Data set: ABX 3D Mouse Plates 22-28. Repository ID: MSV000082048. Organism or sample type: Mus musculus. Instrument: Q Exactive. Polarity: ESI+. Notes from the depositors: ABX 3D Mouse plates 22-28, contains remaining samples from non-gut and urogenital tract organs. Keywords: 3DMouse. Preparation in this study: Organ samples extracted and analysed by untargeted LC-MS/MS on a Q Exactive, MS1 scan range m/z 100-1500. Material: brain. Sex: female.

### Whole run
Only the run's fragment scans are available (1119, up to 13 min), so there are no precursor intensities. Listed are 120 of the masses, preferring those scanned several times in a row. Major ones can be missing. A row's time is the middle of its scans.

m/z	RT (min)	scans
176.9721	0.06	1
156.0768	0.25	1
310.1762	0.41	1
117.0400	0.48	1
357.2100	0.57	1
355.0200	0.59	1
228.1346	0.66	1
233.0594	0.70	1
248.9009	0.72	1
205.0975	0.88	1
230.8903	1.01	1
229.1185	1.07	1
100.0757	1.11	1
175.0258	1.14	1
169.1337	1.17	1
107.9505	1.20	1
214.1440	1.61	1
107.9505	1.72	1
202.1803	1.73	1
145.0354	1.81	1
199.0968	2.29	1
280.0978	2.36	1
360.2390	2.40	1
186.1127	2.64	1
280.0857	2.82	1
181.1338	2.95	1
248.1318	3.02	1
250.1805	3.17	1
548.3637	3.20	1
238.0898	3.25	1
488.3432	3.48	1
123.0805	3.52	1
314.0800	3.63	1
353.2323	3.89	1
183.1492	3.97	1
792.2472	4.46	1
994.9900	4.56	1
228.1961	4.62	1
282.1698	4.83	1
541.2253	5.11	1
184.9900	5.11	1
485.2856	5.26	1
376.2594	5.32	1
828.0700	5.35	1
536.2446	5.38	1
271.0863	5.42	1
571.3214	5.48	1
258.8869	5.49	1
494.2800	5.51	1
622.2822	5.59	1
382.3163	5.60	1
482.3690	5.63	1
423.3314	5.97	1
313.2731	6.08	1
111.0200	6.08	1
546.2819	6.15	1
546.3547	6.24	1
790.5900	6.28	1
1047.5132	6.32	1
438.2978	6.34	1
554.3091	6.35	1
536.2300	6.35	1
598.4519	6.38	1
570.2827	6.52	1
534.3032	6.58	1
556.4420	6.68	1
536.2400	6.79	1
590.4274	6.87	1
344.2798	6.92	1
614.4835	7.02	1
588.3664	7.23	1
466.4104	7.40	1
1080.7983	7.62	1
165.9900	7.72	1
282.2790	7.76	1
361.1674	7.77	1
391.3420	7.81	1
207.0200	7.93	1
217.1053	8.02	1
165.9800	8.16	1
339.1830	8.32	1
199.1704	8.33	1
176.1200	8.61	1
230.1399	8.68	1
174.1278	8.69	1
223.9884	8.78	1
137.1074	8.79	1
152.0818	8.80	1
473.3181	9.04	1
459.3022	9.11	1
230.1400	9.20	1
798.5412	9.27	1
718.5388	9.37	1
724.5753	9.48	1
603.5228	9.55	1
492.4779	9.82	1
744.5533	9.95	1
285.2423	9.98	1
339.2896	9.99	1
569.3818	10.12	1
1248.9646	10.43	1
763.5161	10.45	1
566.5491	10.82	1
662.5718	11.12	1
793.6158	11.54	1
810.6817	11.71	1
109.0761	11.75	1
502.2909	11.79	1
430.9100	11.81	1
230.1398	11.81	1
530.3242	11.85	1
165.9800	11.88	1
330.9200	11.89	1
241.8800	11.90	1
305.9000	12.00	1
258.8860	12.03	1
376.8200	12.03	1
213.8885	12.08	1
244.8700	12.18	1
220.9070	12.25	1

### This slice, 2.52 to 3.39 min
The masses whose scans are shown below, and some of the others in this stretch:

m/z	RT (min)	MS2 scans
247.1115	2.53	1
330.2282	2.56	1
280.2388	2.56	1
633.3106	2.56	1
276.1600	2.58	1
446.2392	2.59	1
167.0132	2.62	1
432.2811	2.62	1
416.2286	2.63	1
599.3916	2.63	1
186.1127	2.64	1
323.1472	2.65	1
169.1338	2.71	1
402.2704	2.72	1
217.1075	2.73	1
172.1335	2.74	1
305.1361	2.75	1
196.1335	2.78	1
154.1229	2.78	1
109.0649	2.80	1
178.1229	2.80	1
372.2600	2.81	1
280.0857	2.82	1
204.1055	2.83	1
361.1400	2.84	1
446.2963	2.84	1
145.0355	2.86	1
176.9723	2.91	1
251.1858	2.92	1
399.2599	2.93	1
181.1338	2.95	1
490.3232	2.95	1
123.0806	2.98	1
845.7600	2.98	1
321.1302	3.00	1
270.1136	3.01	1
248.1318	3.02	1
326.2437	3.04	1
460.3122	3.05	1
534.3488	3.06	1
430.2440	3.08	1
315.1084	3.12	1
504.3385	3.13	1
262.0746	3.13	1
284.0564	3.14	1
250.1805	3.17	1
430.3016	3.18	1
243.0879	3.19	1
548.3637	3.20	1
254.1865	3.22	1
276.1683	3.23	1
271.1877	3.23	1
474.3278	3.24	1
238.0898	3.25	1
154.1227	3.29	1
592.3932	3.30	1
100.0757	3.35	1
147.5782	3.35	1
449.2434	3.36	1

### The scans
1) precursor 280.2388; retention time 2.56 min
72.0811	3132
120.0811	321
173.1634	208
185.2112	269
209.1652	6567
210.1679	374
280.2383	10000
Tentative composition C16H30N3O+. Estimated probability 0.58.
Peak formulas, by exact mass:
280.2383 = C16H30N3O+ (precursor)
209.1652 = C12H21N2O+ loss of C4H9N
120.0811 = C8H10N+
72.0811 = C4H10N+

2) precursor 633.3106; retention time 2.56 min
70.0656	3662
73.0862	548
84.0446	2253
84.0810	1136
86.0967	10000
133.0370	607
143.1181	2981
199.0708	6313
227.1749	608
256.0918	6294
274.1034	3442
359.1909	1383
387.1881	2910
Tentative composition C26H45N6O12+. Estimated probability 0.59.
Peak formulas, by exact mass:
387.1881 = C16H27N4O7+
359.1909 = C14H31O10+
274.1034 = C10H16N3O6+
256.0918 = C8H12N6O4+•
227.1749 = C12H23N2O2+
199.0708 = C8H11N2O4+
143.1181 = C7H15N2O+
86.0967 = C5H12N+
84.0810 = C5H10N+
84.0446 = C4H6NO+
70.0656 = C4H8N+

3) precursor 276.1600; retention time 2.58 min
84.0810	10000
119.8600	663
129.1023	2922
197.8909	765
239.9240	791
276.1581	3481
Tentative composition C16H22NO3+. Estimated probability 0.64.
Peak formulas, by exact mass:
276.1581 = C16H22NO3+ (precursor)
84.0810 = C5H10N+

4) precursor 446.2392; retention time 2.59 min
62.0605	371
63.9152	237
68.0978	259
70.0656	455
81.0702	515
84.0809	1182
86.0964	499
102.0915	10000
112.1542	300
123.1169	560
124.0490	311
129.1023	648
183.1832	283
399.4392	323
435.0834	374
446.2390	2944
Tentative composition C21H36NO9+. Estimated probability 0.52.
Peak formulas, by exact mass:
446.2390 = C21H36NO9+ (precursor)
123.1169 = C9H15+
102.0915 = C5H12NO+
86.0964 = C5H12N+
84.0809 = C5H10N+
81.0702 = C6H9+
70.0656 = C4H8N+
Chance of each structure for C21H35NO9 [M+H]+:
CC1(C)CC(OC(=O)CCC(=O)OCCOC(=O)CCC(=O)O)CC(C)(C)N1CCO (in silico) (0.21)
none of these (0.79)

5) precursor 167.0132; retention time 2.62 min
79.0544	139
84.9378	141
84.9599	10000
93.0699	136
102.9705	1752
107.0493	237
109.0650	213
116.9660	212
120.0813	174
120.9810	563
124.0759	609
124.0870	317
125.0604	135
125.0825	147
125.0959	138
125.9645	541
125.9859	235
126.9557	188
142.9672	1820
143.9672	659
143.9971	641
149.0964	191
Likely inorganic or metal-containing ion. Estimated probability 0.80.

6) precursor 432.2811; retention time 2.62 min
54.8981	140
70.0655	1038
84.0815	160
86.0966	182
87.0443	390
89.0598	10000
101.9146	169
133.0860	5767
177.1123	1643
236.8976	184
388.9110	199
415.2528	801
Likely Nonaethylene glycol, OCCOCCOCCOCCOCCOCCOCCOCCOCCO (C18H38O10, [M+NH4]+). Estimated probability 0.87. Class: Organooxygen compounds.
Peak formulas, by exact mass:
415.2528 = C18H39O10+ loss of NH3
177.1123 = C8H17O4+ (*CCOCCOCCOCCO)
133.0860 = C6H13O3+ (*CCOCCOCCO)
89.0598 = C4H9O2+ (*CCOCCO)
Chance of each structure for C18H38O10 [M+NH4]+:
Nonaethylene glycol, OCCOCCOCCOCCOCCOCCOCCOCCOCCO (0.87)
none of these (0.13)

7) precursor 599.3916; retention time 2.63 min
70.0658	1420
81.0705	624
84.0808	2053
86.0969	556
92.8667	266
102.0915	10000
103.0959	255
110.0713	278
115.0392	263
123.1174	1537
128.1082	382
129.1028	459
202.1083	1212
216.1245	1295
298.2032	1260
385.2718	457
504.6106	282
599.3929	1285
Fragments with one fitting formula: 123.1174 C9H15+, 102.0915 C5H12NO+, 86.0969 C5H12N+, 84.0808 C5H10N+, 81.0705 C6H9+, 70.0658 C4H8N+. Possible markers: 84.0808 (lysine or pipecolate immonium). Formula: undetermined. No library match.

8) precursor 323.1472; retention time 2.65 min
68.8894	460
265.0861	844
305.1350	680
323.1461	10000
Tentative composition C15H24NaO6+. Another ion of the same compound would help confirm this.

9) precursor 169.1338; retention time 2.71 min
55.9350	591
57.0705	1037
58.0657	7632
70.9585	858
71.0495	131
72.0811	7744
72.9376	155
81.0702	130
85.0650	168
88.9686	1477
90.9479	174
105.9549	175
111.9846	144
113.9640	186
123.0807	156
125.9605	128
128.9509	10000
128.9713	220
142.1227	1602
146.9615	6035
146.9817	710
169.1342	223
Tentative composition C9H17N2O+. Another ion of the same compound would help confirm this. Estimated probability 0.78.
Peak formulas, by exact mass:
169.1342 = C9H17N2O+ (precursor)
142.1227 = C8H16NO+ loss of HCN
72.0811 = C4H10N+ loss of C5H7NO
58.0657 = C3H8N+
57.0705 = C4H9+

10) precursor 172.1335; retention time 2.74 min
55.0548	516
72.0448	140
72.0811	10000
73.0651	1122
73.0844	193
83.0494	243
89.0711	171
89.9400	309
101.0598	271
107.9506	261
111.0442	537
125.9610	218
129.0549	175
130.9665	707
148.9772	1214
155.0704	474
Tentative composition C9H18NO2+. Estimated probability 0.87.
Peak formulas, by exact mass:
73.0651 = C4H9O+ loss of C5H9NO
72.0811 = C4H10N+
55.0548 = C4H7+

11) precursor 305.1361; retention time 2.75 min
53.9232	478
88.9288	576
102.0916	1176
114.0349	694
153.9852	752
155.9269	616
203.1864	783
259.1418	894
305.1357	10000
The ion is C15H22NaO5+. This scan alone may not settle the call.

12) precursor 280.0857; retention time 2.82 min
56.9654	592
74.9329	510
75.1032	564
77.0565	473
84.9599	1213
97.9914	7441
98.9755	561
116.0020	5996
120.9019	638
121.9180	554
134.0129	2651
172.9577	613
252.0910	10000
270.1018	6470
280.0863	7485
Likely calcium adduct ion: CaC12H18NO4+. Estimated probability 0.64.

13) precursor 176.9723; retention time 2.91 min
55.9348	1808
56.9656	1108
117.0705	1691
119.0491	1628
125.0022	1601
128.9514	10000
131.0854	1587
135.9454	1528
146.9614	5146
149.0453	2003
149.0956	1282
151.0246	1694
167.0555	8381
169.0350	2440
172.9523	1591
Likely inorganic or metal-containing ion. This scan alone may not settle the call. Estimated probability 0.78.

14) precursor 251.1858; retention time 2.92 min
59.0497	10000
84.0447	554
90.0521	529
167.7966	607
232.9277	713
Tentatively Tetrapropylene glycol, CC(O)COC(C)COC(C)COC(C)CO (C12H26O5, [M+H]+). Estimated probability 0.54. Class: Organooxygen compounds. This scan alone may not settle the call.
Peak formulas, by exact mass:
59.0497 = C3H7O+
Chance of each structure for C12H26O5 [M+H]+:
Tetrapropylene glycol, CC(O)COC(C)COC(C)COC(C)CO (0.54)
CC(O)COC(C)COCC(C)OCC(C)O (0.04)
none of these (0.42)

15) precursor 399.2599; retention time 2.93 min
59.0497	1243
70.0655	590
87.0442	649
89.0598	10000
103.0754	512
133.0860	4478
Tentative composition C18H39O9+. Another ion of the same compound would help confirm this. Estimated probability 0.70.
Peak formulas, by exact mass:
133.0860 = C6H13O3+
103.0754 = C5H11O2+
89.0598 = C4H9O2+
87.0442 = C4H7O2+
59.0497 = C3H7O+

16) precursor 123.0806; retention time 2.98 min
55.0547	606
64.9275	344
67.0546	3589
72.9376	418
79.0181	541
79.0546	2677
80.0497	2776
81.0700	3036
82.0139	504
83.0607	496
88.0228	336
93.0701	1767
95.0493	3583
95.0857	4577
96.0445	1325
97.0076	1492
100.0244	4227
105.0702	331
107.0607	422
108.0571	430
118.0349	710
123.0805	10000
Likely formula C8H10O ([M+H]+, ion C8H11O+). Estimated probability 0.71.
Peak formulas, by exact mass:
123.0805 = C8H11O+ (precursor)
105.0702 = C8H9+ loss of H2O
95.0857 = C7H11+ loss of CO
95.0493 = C6H7O+ loss of C2H4
93.0701 = C7H9+ loss of CH2O
81.0700 = C6H9+ loss of C2H2O
79.0546 = C6H7+ loss of C2H4O
79.0181 = C5H3O+ loss of C3H8
67.0546 = C5H7+ loss of C3H4O
55.0547 = C4H7+ loss of C4H4O

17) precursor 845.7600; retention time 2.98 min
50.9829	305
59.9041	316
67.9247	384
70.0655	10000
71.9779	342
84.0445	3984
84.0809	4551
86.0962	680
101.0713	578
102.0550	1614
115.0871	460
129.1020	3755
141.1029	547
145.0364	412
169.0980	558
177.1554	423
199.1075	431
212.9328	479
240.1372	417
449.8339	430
Fragments with one fitting formula: 141.1029 C7H13N2O+, 102.0550 C4H8NO2+, 101.0713 C4H9N2O+, 86.0962 C5H12N+, 84.0809 C5H10N+, 84.0445 C4H6NO+, 70.0655 C4H8N+. Possible markers: 84.0809 (lysine or pipecolate immonium), 84.0445 (glutamate or glutamine fragment), 70.0655 (proline immonium). Formula: undetermined. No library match.

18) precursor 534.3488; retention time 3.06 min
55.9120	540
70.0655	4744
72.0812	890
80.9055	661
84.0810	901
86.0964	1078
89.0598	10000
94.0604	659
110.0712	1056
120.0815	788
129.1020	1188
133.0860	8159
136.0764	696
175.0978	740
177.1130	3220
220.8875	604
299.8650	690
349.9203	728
The ion is C23H52NO12+. Estimated probability 0.97. Class: Organooxygen compounds. This scan alone may not settle the call.
Peak formulas, by exact mass:
177.1130 = C8H17O4+
133.0860 = C6H13O3+
89.0598 = C4H9O2+

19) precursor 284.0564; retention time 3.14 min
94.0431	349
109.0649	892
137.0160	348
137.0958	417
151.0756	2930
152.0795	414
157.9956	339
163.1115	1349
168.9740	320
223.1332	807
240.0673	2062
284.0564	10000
Tentative composition C10H15NNaO5S+. Another ion of the same compound would help confirm this. Estimated probability 0.73.
Peak formulas, by exact mass:
284.0564 = C10H15NNaO5S+ (precursor)
240.0673 = C9H15NNaO3S+ loss of CO2
151.0756 = C9H11O2+
137.0958 = C9H13O+
109.0649 = C7H9O+

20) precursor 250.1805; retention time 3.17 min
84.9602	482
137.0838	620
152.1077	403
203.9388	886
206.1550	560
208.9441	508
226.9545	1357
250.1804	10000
Likely inorganic or metal-containing ion. Estimated probability 0.80.

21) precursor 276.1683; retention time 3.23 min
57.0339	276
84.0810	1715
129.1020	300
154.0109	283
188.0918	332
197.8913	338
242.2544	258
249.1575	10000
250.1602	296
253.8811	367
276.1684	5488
Losses from the precursor: HCN to 249.1575. Fragments with one fitting formula: 84.0810 C5H10N+. Possible markers: 84.0810 (lysine or pipecolate immonium). Formula: undetermined. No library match.

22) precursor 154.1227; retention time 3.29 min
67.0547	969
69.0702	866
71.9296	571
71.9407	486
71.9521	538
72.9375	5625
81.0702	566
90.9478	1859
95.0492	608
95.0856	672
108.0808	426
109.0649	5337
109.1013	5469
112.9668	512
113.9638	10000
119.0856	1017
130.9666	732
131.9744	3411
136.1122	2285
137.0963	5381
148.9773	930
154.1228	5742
The ion is C9H16NO+.

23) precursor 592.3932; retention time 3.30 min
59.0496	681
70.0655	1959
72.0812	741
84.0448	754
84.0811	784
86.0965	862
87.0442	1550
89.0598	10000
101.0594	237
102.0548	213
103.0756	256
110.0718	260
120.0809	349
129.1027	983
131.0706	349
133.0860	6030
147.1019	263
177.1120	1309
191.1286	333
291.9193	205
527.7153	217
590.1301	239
Likely formula C26H54O13 ([M+NH4]+, ion C26H58NO13+). Estimated probability 0.79. Class: Organooxygen compounds.
Peak formulas, by exact mass:
177.1120 = C8H17O4+
133.0860 = C6H13O3+
89.0598 = C4H9O2+
87.0442 = C4H7O2+
59.0496 = C3H7O+
Chance of each structure for C26H54O13 [M+NH4]+:
CCOCCOCCOCCOCCOCCOCCOCCOCCOCCOCCOCCOCCO (0.16)
OCCOCCOCCOCCOCCOCCCCOCCOCCOCCOCCOCCOCCO (0.09)
none of these (0.75)

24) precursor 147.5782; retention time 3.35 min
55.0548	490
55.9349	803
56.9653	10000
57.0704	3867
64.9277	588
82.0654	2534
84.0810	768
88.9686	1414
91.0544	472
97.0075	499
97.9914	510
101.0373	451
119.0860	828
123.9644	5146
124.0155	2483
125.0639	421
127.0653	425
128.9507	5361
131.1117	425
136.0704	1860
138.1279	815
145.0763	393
Formula: undetermined. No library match.

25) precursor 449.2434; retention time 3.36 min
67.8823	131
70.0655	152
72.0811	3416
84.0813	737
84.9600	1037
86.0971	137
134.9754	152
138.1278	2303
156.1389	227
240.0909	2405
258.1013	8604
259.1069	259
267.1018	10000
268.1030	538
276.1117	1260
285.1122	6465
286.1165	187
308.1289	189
Fragments with one fitting formula: 138.1278 C9H16N+, 84.0813 C5H10N+, 72.0811 C4H10N+. Ranked ion formulas (unconfirmed): C19H37N4O6S+, score 0.13. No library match.

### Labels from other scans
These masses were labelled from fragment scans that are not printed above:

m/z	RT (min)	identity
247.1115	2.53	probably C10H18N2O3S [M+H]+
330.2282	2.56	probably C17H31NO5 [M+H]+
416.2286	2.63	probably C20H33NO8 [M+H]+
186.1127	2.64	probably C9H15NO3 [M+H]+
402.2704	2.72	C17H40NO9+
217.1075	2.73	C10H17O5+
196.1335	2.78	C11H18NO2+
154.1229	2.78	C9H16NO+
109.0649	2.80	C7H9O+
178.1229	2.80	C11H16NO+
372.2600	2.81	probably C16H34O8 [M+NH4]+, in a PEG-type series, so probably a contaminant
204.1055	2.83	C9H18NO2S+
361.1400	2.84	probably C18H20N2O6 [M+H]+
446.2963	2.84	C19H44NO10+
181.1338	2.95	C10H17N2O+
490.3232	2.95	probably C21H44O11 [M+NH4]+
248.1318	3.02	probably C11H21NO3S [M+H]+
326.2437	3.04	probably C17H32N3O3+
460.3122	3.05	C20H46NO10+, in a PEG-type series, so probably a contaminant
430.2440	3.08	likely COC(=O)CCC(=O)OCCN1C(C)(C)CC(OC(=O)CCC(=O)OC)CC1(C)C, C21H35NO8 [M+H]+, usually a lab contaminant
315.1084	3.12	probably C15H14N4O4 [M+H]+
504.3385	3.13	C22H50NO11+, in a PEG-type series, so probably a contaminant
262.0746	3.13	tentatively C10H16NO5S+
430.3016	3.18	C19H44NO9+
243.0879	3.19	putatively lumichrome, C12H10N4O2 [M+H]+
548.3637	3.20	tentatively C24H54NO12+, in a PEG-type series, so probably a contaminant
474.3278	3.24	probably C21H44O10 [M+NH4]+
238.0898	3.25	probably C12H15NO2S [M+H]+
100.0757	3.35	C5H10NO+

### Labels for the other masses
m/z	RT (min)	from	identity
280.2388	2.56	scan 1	tentatively C16H30N3O+
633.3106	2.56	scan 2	tentatively C26H45N6O12+
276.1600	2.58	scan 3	tentatively C16H22NO3+
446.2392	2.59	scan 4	tentatively C21H36NO9+
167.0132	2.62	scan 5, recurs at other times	probably an inorganic or metal-containing ion (perhaps background, or a peak's tail)
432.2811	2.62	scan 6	likely Nonaethylene glycol, C18H38O10 [M+NH4]+, usually a lab contaminant
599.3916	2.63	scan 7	not assigned
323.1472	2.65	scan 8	tentatively C15H24NaO6+
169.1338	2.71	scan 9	tentatively C9H17N2O+
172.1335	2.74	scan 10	tentatively C9H18NO2+
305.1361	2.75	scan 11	probably C15H22NaO5+
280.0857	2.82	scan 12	probably a calcium adduct ion
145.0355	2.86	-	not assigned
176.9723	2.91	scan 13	probably an inorganic or metal-containing ion
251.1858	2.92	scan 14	tentatively Tetrapropylene glycol, C12H26O5 [M+H]+, usually a lab contaminant
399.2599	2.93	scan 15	tentatively C18H39O9+
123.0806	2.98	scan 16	probably C8H10O [M+H]+
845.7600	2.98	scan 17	not assigned
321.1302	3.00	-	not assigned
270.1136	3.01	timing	probably [M+Na]+ of the molecule that gives 248.1318 (C11H21NO3S)
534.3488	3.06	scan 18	probably C23H52NO12+
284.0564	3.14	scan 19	tentatively C10H15NNaO5S+
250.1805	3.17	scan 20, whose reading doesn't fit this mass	not assigned
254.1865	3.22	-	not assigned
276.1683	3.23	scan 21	not assigned
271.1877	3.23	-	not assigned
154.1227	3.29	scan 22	probably C9H16NO+
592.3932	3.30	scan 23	probably C26H54O13 [M+NH4]+
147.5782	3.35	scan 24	not assigned
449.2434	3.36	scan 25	not assigned

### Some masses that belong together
- At 3.02 min, 2 masses probably come from one molecule, C11H21NO3S: 248.1318 [M+H]+ and 270.1136 [M+Na]+.